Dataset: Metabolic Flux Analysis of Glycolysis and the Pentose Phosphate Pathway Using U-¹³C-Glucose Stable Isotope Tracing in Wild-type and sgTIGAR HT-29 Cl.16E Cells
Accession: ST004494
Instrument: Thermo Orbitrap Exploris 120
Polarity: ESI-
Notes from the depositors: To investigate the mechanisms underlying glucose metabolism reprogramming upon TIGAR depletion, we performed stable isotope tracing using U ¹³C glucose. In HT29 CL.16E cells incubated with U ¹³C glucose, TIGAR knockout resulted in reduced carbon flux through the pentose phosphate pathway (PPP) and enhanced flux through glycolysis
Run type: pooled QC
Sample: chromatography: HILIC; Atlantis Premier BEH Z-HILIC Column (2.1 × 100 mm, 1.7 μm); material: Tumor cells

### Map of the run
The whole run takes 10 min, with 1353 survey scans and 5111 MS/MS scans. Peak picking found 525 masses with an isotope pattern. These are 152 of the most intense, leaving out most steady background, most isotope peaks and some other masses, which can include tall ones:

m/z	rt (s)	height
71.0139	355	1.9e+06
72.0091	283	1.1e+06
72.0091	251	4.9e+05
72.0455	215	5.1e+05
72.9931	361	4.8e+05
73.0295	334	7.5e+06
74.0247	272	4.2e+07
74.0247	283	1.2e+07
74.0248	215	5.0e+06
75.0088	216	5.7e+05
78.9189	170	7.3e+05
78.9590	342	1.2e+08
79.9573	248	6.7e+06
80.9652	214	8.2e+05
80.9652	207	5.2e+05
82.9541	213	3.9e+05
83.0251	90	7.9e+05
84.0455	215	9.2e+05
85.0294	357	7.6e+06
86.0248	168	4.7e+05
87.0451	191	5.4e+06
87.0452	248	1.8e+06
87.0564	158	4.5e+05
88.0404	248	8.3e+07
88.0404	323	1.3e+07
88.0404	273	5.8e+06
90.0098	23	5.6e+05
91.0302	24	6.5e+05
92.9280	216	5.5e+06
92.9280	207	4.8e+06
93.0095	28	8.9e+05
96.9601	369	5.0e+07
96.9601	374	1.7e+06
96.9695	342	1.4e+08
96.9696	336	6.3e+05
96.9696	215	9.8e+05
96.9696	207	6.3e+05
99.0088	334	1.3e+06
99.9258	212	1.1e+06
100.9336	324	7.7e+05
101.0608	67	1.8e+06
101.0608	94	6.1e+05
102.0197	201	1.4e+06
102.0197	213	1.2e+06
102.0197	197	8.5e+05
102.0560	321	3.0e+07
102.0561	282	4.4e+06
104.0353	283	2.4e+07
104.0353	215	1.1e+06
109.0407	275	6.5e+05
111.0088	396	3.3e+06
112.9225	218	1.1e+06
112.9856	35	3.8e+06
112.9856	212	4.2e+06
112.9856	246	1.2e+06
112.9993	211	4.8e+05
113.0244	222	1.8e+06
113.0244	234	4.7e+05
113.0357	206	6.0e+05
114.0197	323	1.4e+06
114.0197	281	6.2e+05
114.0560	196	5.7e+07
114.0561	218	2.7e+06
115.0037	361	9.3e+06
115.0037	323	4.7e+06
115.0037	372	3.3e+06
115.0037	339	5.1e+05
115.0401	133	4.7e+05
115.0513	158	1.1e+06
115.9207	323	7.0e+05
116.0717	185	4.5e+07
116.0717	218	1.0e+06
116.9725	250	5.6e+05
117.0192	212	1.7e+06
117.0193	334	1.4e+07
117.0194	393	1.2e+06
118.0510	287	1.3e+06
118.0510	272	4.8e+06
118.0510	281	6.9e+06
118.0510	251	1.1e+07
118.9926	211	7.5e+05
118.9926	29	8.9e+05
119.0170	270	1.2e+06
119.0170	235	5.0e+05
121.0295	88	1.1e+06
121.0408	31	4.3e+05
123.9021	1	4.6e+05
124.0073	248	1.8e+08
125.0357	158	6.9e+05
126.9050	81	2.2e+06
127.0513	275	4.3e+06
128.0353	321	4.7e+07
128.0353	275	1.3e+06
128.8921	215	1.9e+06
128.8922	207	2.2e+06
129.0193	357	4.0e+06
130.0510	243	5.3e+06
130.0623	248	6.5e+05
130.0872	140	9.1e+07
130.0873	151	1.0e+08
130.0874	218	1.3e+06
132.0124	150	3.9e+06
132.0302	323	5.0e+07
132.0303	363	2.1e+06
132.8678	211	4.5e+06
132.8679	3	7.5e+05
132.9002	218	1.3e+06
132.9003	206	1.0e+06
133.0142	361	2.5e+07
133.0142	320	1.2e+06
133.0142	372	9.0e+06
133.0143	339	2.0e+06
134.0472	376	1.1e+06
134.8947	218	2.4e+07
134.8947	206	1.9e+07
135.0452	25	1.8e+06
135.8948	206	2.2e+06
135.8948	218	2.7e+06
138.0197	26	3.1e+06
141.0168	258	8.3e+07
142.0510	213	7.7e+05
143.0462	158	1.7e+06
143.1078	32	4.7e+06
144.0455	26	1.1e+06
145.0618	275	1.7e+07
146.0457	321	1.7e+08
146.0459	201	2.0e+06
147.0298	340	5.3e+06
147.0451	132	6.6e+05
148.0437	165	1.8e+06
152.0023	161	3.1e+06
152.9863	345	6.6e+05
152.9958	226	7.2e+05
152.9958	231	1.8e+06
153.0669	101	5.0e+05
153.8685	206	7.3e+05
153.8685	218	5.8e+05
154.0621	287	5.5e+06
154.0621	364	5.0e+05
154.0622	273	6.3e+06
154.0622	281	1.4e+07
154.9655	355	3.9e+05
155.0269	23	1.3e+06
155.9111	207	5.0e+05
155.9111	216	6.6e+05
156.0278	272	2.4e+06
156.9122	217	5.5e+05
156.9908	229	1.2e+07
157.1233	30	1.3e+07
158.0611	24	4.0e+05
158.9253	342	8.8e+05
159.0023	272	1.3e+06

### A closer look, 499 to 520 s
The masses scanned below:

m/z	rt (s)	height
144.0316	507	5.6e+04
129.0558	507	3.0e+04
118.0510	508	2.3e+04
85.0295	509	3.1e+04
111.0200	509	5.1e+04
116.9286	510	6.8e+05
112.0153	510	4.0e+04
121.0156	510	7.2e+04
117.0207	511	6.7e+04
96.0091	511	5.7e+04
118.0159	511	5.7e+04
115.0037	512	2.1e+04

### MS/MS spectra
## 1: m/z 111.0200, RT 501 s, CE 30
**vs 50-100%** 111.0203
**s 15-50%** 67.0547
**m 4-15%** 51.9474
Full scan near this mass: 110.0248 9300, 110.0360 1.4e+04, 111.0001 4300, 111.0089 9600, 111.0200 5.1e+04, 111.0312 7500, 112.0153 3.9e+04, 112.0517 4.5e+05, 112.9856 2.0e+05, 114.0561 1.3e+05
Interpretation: Composition C4H3N2O2-; not identified further. Another ion of the same compound would help confirm this.

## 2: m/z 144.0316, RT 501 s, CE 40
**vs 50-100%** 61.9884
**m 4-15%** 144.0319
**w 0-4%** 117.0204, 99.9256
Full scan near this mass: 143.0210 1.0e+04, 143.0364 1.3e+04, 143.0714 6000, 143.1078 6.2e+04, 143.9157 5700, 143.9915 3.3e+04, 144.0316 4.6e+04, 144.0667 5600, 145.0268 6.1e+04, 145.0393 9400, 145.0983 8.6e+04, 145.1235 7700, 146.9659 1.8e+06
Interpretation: Ion formula probably C6H2N5-. Some main peaks are unassigned, so the spectrum may be mixed. The spectrum may be mixed.

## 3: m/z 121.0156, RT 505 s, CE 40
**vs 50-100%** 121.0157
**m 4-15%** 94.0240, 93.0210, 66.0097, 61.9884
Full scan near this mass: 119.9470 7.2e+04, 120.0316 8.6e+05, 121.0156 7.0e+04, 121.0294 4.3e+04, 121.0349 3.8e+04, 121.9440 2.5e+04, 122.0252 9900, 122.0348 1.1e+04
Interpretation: Ion formula probably C4HN4O-. This scan alone may not settle the call. The spectrum may be mixed.

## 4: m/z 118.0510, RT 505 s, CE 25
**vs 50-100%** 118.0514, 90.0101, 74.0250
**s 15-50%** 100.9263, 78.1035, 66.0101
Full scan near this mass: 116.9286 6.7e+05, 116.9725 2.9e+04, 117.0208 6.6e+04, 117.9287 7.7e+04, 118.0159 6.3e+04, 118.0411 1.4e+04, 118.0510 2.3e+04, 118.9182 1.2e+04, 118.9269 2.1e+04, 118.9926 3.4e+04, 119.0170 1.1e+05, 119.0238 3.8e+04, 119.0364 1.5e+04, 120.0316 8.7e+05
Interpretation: Tentatively threonine, CC(O)C(N)C(=O)O (C4H9NO3, [M-H]-). The spectrum may be mixed.

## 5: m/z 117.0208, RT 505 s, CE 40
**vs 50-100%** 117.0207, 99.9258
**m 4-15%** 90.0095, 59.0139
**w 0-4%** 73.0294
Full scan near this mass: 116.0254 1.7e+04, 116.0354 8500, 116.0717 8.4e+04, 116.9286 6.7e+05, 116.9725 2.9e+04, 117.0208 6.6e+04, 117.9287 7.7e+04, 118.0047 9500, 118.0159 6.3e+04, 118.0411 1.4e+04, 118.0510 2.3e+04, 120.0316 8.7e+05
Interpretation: Likely inorganic or metal-containing ion. The spectrum may be mixed.

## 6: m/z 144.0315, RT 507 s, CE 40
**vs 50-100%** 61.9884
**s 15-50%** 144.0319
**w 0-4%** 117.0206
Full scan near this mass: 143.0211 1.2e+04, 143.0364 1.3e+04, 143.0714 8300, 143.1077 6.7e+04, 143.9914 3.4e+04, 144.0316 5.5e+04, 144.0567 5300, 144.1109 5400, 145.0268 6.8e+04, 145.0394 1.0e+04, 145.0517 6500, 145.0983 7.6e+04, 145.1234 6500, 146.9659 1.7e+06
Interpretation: Ion formula probably C6H2N5-. Some main peaks are unassigned, so the spectrum may be mixed. The spectrum may be mixed.

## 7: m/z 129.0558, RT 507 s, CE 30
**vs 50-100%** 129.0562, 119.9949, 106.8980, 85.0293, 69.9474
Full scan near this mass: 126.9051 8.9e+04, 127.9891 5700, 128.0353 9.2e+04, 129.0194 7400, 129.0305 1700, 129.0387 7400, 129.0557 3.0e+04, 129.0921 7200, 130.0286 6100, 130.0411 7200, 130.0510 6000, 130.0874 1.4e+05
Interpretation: Composition C6H9O3-; not identified further.

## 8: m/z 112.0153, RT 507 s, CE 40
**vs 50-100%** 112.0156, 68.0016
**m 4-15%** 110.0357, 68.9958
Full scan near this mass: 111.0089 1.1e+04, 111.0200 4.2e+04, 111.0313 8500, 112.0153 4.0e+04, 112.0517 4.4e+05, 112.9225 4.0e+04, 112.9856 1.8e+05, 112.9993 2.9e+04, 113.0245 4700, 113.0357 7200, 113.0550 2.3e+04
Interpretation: Ion formula probably C3H2N3O2-. The spectrum may be mixed.
Annotated peaks:
112.0156 C3H2N3O2- precursor
68.0016 C2N2O-•

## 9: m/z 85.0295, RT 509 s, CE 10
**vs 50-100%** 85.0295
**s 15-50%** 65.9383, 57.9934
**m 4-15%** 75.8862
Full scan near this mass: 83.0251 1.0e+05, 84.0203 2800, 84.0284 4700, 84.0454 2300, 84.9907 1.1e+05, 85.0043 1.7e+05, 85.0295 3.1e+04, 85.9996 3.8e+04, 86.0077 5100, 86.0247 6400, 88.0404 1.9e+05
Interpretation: Ion formula probably C4H5O2-. The spectrum may be mixed.

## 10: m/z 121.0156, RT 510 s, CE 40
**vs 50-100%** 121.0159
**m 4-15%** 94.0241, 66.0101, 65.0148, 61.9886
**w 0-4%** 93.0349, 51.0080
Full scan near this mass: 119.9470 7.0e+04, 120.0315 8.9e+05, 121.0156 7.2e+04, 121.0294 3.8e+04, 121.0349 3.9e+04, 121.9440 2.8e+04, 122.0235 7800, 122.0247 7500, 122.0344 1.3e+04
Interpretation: Ion formula probably C4HN4O-. The spectrum may be mixed.

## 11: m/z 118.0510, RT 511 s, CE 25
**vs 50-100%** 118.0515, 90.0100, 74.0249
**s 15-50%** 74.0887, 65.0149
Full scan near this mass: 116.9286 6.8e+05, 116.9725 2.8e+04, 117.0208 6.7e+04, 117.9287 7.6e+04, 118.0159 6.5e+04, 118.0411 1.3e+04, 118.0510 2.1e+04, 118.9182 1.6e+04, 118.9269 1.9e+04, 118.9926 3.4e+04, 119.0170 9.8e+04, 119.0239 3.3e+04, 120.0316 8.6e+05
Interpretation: Ion C4H8NO3-, likely [M-H]- of C4H9NO3; structure open. The spectrum may be mixed.

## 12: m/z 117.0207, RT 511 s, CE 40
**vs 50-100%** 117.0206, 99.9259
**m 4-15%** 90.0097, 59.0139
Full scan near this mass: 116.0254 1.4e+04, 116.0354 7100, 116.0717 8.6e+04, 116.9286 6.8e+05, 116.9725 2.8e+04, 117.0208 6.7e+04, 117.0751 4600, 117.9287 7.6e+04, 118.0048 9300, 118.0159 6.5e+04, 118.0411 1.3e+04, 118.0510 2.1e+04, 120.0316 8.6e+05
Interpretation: Likely inorganic or metal-containing ion. This scan alone may not settle the call. The spectrum may be mixed.

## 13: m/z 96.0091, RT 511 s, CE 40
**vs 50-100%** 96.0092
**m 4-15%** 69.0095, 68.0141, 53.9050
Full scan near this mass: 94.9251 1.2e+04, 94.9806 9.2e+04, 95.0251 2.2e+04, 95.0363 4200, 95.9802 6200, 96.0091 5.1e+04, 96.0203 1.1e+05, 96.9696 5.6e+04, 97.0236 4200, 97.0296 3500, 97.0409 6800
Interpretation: Composition C4H2NO2-; not identified further. The spectrum may be mixed.

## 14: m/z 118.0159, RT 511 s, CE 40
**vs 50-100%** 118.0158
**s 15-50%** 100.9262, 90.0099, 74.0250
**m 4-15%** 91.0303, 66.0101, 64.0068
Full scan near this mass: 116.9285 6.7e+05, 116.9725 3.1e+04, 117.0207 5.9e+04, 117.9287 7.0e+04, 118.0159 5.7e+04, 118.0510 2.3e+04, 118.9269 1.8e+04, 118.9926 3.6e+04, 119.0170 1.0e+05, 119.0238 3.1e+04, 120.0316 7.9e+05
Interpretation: Losses from the precursor: CO2 to 74.0250. Low-mass fragments fit 74.0250 C2H4NO2-. Commonly read as 74.0250 (glycinate), though other structures fit. No formula scored well. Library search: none. The spectrum may be mixed.

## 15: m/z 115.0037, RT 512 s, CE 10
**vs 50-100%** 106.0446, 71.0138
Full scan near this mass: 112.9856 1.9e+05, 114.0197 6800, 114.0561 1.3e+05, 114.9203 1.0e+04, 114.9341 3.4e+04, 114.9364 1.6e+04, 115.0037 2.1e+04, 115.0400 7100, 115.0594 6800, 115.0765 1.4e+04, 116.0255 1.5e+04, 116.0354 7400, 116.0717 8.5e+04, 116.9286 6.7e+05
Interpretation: Composition C4H3O4-; not identified further. This scan alone may not settle the call. The spectrum may be mixed.
Annotated peaks:
71.0138 C3H3O2- (loss of CO2)

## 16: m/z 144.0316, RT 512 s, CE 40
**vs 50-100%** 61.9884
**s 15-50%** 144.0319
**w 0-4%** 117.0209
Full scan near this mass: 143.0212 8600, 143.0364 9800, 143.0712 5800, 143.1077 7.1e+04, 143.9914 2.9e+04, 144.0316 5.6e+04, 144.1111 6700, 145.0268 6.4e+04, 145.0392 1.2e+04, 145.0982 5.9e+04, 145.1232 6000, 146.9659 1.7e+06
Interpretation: Ion formula probably C6H2N5-. Some main peaks are unassigned, so the spectrum may be mixed. The spectrum may be mixed.

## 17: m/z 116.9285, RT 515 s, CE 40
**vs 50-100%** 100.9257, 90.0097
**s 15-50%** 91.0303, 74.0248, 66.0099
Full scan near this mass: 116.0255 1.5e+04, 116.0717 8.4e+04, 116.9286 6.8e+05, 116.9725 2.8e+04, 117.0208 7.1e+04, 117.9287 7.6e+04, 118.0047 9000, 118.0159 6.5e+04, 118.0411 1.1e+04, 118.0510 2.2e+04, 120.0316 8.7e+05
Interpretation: No formula scored well. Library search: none.

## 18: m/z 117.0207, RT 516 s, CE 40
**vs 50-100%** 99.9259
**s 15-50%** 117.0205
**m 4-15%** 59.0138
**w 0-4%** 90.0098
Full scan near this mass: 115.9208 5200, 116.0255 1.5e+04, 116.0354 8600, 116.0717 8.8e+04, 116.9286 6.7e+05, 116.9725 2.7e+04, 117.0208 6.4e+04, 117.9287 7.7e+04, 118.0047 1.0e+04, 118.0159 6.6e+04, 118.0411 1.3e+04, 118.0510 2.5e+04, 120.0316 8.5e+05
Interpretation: Likely inorganic or metal-containing ion. This scan alone may not settle the call. The spectrum may be mixed.

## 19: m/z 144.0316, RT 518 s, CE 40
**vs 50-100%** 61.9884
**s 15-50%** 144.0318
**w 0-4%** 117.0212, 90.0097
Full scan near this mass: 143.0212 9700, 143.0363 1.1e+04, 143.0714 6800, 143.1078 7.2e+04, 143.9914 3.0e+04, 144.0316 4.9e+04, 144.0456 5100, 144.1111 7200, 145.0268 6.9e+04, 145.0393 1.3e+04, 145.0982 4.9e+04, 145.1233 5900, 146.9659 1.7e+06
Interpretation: Ion formula probably C6H2N5-. Some main peaks are unassigned, so the spectrum may be mixed. The spectrum may be mixed.

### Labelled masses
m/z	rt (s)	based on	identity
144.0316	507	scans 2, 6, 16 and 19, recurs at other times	tentatively C6H2N5- (the spectrum may be mixed) (perhaps background, or a peak's tail)
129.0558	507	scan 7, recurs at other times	probably C6H9O3- (perhaps background, or a peak's tail)
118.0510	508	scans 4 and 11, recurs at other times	tentatively threonine, C4H9NO3 [M-H]- (the spectrum may be mixed) (perhaps background, or a peak's tail)
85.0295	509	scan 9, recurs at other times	tentatively C4H5O2- (the spectrum may be mixed) (perhaps background, or a peak's tail)
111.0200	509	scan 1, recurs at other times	probably C4H3N2O2- (perhaps background, or a peak's tail)
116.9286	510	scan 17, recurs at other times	not assigned (perhaps background, or a peak's tail)
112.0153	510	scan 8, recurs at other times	tentatively C3H2N3O2- (the spectrum may be mixed) (perhaps background, or a peak's tail)
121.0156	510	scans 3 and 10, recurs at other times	tentatively C4HN4O- (the spectrum may be mixed) (perhaps background, or a peak's tail)
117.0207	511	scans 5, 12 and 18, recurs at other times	probably an inorganic or metal-containing ion (perhaps background, or a peak's tail)
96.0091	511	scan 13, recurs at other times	probably C4H2NO2- (the spectrum may be mixed) (perhaps background, or a peak's tail)
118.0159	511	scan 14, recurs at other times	not assigned (perhaps background, or a peak's tail)
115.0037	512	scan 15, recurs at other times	probably C4H3O4- (the spectrum may be mixed) (perhaps background, or a peak's tail)